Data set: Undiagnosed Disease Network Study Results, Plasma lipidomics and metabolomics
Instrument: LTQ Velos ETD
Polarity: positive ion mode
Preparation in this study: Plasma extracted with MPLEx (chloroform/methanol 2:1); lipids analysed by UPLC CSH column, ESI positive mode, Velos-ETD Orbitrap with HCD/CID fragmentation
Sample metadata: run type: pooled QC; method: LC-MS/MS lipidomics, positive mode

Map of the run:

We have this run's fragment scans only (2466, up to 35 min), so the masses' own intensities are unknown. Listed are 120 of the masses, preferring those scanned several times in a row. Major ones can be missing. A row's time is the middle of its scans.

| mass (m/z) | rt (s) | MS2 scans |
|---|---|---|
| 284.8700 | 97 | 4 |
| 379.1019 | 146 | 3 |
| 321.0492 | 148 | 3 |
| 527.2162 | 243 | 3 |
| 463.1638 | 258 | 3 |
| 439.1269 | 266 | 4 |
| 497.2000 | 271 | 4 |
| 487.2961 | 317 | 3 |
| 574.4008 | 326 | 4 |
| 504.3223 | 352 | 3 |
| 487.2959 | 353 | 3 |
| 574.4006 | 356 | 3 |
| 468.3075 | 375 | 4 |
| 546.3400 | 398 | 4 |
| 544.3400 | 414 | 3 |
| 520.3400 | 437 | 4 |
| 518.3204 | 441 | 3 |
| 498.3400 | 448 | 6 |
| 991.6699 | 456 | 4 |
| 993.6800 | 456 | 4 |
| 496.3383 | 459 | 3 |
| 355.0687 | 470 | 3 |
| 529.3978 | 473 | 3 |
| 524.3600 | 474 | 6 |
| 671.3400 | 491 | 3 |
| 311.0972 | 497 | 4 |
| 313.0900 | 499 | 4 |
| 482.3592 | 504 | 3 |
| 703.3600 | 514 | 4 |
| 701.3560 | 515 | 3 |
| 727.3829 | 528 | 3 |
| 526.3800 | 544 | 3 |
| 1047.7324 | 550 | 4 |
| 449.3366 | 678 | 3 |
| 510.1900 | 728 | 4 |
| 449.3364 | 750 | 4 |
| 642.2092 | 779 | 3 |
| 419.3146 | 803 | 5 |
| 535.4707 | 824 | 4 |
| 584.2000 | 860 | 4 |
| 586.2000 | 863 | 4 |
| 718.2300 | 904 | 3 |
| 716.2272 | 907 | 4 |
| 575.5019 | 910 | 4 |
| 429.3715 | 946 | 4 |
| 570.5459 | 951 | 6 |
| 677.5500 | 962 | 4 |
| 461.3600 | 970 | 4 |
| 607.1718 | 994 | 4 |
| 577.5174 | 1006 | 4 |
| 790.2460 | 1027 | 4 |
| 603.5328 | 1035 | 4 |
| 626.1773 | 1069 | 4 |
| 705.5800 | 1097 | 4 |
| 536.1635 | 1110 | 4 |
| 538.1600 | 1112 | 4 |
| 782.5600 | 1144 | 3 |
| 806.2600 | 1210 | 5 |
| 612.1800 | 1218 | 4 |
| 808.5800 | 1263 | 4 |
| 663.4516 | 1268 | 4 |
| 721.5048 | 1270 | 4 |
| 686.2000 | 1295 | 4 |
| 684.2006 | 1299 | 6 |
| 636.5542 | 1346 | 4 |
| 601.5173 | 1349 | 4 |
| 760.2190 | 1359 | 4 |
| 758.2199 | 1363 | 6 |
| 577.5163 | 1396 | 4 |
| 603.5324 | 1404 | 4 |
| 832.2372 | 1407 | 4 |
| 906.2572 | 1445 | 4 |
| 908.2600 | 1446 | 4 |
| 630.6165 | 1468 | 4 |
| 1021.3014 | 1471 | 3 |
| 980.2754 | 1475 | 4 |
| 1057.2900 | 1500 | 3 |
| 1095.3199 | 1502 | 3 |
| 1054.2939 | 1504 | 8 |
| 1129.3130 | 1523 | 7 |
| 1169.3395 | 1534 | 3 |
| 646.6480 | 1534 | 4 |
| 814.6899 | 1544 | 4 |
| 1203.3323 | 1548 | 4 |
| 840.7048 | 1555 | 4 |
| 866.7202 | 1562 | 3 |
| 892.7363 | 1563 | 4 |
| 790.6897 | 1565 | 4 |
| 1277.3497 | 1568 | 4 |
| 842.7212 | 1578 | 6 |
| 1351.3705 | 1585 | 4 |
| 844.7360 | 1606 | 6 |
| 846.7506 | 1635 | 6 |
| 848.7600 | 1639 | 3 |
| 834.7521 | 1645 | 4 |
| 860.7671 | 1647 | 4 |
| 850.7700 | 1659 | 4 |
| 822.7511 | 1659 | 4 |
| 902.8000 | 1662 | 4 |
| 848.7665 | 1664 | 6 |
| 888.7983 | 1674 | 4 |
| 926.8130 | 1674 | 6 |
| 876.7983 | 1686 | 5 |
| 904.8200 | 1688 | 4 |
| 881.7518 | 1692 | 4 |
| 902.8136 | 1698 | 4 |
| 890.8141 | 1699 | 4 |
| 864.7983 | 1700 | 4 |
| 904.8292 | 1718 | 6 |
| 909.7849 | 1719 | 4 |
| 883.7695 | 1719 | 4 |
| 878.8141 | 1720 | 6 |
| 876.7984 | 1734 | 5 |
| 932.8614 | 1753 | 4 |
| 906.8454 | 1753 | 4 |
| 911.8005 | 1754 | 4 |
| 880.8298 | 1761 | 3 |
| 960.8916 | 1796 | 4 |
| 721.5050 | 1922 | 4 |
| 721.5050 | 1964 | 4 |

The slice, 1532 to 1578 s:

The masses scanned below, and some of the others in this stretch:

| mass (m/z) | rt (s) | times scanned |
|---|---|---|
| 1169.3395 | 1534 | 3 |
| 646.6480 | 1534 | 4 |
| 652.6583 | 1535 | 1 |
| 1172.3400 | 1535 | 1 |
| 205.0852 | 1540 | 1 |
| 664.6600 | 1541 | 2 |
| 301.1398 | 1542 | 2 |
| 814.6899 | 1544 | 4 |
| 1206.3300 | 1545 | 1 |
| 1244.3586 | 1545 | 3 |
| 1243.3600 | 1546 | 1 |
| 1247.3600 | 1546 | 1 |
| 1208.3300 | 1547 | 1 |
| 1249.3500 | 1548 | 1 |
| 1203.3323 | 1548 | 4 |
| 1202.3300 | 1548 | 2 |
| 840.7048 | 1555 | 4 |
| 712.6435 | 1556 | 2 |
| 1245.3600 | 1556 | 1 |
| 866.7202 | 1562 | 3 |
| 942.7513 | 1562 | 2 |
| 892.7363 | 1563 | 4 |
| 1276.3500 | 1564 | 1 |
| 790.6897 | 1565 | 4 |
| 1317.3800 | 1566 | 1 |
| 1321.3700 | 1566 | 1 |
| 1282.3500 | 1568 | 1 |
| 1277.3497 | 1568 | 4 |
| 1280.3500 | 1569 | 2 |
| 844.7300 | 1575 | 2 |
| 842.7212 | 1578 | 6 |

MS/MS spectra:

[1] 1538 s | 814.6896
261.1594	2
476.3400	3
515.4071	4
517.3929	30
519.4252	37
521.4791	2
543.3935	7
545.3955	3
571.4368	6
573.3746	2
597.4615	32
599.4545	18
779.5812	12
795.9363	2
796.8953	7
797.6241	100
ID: Tentative composition C51H92NO6+. Much of the strong signal is not assigned to this ion.

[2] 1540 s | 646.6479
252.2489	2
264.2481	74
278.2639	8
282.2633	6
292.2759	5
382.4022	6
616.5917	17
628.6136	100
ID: Tentatively the lipid Cer 43:1;O2 (C43H85NO3, [M+H-H2O]+). This scan alone may not settle the call. (p = 0.65).
Peak formulas, by exact mass: 628.6136 C43H80O2+•; 382.4022 C25H52NO+

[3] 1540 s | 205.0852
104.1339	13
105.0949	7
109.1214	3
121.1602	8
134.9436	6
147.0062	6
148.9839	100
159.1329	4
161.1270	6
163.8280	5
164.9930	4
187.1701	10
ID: Tentative composition C12H13O3+. This scan alone may not settle the call. Much of the strong signal is not assigned to this ion.

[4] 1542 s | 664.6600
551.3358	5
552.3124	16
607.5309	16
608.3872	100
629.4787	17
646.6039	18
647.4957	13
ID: Tentative composition C43H86NO3+. This scan alone may not settle the call. Much of the strong signal is not assigned to this ion.

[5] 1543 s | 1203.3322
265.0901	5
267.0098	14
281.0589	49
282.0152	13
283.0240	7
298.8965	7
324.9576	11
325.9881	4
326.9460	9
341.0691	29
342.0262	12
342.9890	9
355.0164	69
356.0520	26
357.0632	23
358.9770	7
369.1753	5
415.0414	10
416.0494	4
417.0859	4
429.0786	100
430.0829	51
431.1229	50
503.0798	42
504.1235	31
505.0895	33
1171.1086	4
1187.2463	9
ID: Likely siloxane background ion. This scan alone may not settle the call. (p = 0.93)

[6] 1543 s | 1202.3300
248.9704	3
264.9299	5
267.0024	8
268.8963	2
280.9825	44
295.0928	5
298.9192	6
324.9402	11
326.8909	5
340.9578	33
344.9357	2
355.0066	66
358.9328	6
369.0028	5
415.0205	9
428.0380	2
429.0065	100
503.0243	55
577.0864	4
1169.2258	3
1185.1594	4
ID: Likely siloxane background ion. This scan alone may not settle the call. (p = 0.93)

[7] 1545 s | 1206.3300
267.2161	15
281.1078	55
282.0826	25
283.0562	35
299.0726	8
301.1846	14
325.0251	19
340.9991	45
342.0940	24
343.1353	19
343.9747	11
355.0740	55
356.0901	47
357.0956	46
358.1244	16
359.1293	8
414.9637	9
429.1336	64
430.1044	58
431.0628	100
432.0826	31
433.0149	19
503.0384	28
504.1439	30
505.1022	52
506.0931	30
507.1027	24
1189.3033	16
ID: Likely siloxane background ion. This scan alone may not settle the call. (p = 0.93)

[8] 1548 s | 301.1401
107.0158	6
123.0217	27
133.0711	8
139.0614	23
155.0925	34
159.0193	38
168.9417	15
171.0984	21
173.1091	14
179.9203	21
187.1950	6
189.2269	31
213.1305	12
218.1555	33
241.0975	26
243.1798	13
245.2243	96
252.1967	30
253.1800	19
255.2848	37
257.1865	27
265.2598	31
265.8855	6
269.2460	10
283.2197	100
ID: Fragments with one fitting formula: 155.0925 C6H11N4O+, 139.0614 C5H7N4O+.

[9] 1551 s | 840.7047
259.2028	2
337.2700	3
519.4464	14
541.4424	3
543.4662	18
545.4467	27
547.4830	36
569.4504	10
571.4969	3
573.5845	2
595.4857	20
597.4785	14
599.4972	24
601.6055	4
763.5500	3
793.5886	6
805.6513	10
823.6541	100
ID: Tentative composition C53H94NO6+. Much of the strong signal is not assigned to this ion.

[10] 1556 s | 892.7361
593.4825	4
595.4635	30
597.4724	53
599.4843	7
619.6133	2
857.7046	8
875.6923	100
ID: Ion formula C57H98NO6+; adduct and structure open.

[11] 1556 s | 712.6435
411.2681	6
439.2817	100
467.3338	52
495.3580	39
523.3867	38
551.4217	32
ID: Tentative composition C43H86NO6+. Much of the strong signal is not assigned to this ion.

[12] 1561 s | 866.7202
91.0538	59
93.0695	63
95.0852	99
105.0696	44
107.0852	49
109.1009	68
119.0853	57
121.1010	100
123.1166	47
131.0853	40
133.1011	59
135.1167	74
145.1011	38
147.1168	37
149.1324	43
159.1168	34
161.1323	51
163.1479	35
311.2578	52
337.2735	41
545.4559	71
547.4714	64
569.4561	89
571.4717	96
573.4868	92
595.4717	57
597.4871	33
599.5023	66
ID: Level 3: TG 52:7 | C55H92O6 | [M+NH4]+.
Peak formulas, by exact mass: 599.5023 C39H67O4+; 597.4871 C39H65O4+; 595.4717 C39H63O4+; 573.4868 C37H65O4+; 571.4717 C37H63O4+; 569.4561 C37H61O4+; 547.4714 C35H63O4+; 545.4559 C35H61O4+; 337.2735 C21H37O3+; 311.2578 C19H35O3+; 163.1479 C12H19+; 161.1323 C12H17+; 159.1168 C12H15+; 149.1324 C11H17+; 147.1168 C11H15+; 145.1011 C11H13+; 135.1167 C10H15+; 133.1011 C10H13+; 131.0853 C10H11+; 123.1166 C9H15+; 121.1010 C9H13+; 119.0853 C9H11+; 109.1009 C8H13+; 107.0852 C8H11+; 105.0696 C8H9+; 95.0852 C7H11+; 93.0695 C7H9+; 91.0538 C7H7+

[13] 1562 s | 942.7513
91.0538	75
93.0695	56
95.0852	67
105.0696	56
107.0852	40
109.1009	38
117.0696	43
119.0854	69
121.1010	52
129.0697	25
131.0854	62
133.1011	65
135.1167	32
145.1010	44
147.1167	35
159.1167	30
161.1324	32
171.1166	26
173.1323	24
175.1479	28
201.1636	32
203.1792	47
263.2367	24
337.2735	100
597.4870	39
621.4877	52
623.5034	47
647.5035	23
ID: Level 3: TG 58:11 | C61H96O6 | [M+NH4]+. Sum composition; the individual chains are not resolved.
Peak formulas, by exact mass: 647.5035 C43H67O4+; 623.5034 C41H67O4+; 621.4877 C41H65O4+; 597.4870 C39H65O4+; 337.2735 C21H37O3+; 263.2367 C18H31O+; 203.1792 C15H23+; 201.1636 C15H21+; 175.1479 C13H19+; 173.1323 C13H17+; 171.1166 C13H15+; 161.1324 C12H17+; 159.1167 C12H15+; 147.1167 C11H15+; 145.1010 C11H13+; 135.1167 C10H15+; 133.1011 C10H13+; 131.0854 C10H11+; 129.0697 C10H9+; 121.1010 C9H13+; 119.0854 C9H11+; 117.0696 C9H9+; 109.1009 C8H13+; 107.0852 C8H11+; 105.0696 C8H9+; 95.0852 C7H11+; 93.0695 C7H9+; 91.0538 C7H7+

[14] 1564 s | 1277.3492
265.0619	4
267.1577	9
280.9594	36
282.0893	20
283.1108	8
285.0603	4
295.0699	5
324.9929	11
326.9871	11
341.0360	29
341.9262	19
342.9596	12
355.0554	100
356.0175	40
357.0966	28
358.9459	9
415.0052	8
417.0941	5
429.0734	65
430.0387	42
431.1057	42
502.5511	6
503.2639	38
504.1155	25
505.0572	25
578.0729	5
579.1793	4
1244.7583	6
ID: Likely siloxane background ion. This scan alone may not settle the call. (p = 0.93)

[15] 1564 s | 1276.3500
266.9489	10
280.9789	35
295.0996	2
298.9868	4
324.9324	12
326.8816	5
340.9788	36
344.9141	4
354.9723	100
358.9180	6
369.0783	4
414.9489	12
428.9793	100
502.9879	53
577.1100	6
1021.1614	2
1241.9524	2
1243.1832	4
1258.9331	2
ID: Likely siloxane background ion. This scan alone may not settle the call. (p = 0.93)

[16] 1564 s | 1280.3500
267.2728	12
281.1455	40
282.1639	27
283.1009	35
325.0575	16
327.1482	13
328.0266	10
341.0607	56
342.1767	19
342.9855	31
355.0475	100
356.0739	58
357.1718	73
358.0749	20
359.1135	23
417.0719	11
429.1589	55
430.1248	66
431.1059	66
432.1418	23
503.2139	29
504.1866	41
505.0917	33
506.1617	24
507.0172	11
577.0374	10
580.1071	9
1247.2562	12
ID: Likely siloxane background ion. This scan alone may not settle the call. (p = 0.93)

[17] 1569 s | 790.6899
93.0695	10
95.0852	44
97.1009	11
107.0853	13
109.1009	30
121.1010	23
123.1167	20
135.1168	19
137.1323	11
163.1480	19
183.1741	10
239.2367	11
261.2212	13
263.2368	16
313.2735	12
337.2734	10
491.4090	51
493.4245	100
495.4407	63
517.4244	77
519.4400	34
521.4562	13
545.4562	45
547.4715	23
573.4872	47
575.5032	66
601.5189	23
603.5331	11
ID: triacylglycerol; TG 46:3; C49H88O6; [M+NH4]+.
Peak formulas, by exact mass: 603.5331 C39H71O4+; 601.5189 C39H69O4+; 575.5032 C37H67O4+; 573.4872 C37H65O4+; 547.4715 C35H63O4+; 545.4562 C35H61O4+; 521.4562 C33H61O4+; 519.4400 C33H59O4+; 517.4244 C33H57O4+; 495.4407 C31H59O4+; 493.4245 C31H57O4+; 491.4090 C31H55O4+; 337.2734 C21H37O3+; 313.2735 C19H37O3+; 263.2368 C18H31O+; 261.2212 C18H29O+; 239.2367 C16H31O+; 183.1741 C12H23O+; 163.1480 C12H19+; 137.1323 C10H17+; 135.1168 C10H15+; 123.1167 C9H15+; 121.1010 C9H13+; 109.1009 C8H13+; 107.0853 C8H11+; 97.1009 C7H13+; 95.0852 C7H11+; 93.0695 C7H9+

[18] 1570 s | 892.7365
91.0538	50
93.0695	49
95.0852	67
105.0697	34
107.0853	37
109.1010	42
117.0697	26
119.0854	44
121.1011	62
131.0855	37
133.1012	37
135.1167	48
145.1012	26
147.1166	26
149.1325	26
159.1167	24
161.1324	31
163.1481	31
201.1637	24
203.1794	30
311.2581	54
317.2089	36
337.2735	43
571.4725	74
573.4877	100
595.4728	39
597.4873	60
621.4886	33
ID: Lipid: TG 54:8 (C57H94O6, [M+NH4]+).
Peak formulas, by exact mass: 621.4886 C41H65O4+; 597.4873 C39H65O4+; 595.4728 C39H63O4+; 573.4877 C37H65O4+; 571.4725 C37H63O4+; 337.2735 C21H37O3+; 311.2581 C19H35O3+; 203.1794 C15H23+; 201.1637 C15H21+; 163.1481 C12H19+; 161.1324 C12H17+; 159.1167 C12H15+; 149.1325 C11H17+; 147.1166 C11H15+; 145.1012 C11H13+; 135.1167 C10H15+; 133.1012 C10H13+; 131.0855 C10H11+; 121.1011 C9H13+; 119.0854 C9H11+; 117.0697 C9H9+; 109.1010 C8H13+; 107.0853 C8H11+; 105.0697 C8H9+; 95.0852 C7H11+; 93.0695 C7H9+; 91.0538 C7H7+

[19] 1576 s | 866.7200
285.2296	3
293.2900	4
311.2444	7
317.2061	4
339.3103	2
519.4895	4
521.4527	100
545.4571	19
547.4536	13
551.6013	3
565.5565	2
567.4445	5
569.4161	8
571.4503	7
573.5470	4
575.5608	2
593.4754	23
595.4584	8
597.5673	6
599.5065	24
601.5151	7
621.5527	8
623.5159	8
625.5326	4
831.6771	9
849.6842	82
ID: Ion formula C55H96NO6+; adduct and structure open.

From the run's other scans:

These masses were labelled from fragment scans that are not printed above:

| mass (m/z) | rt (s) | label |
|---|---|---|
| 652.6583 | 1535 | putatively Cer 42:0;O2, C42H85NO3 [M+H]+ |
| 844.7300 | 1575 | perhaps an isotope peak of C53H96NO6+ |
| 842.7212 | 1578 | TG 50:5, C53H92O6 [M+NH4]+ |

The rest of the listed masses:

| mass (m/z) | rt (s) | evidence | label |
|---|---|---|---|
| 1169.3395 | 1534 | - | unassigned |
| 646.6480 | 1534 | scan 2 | tentatively Cer 43:1;O2, C43H85NO3 [M+H-H2O]+ |
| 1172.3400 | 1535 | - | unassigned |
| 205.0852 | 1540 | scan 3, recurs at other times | tentatively C12H13O3+ (the spectrum may be mixed) (perhaps background, or a peak's tail) |
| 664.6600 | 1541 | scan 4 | tentatively C43H86NO3+ (the spectrum may be mixed) |
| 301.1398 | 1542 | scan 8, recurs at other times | unassigned (perhaps background, or a peak's tail) |
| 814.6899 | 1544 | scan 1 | tentatively C51H92NO6+ (the spectrum may be mixed) |
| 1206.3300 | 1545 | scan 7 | probably a siloxane background ion |
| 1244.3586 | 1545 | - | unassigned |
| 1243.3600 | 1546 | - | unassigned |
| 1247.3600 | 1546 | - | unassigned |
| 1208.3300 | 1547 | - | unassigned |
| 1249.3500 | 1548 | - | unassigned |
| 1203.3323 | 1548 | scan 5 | probably a siloxane background ion |
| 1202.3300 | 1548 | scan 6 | probably a siloxane background ion |
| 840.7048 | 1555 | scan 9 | tentatively C53H94NO6+ (the spectrum may be mixed) |
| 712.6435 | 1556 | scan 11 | tentatively C43H86NO6+ (the spectrum may be mixed) |
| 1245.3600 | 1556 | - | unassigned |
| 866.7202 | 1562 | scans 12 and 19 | TG 52:7, C55H92O6 [M+NH4]+ |
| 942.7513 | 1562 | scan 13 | TG 58:11, C61H96O6 [M+NH4]+ |
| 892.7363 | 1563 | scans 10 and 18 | TG 54:8, C57H94O6 [M+NH4]+ |
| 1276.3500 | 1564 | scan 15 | probably a siloxane background ion |
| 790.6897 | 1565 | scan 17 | TG 46:3, C49H88O6 [M+NH4]+ |
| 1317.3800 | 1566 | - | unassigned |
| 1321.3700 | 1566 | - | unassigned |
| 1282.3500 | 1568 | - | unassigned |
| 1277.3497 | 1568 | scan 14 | probably a siloxane background ion |
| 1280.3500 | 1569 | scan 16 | probably a siloxane background ion |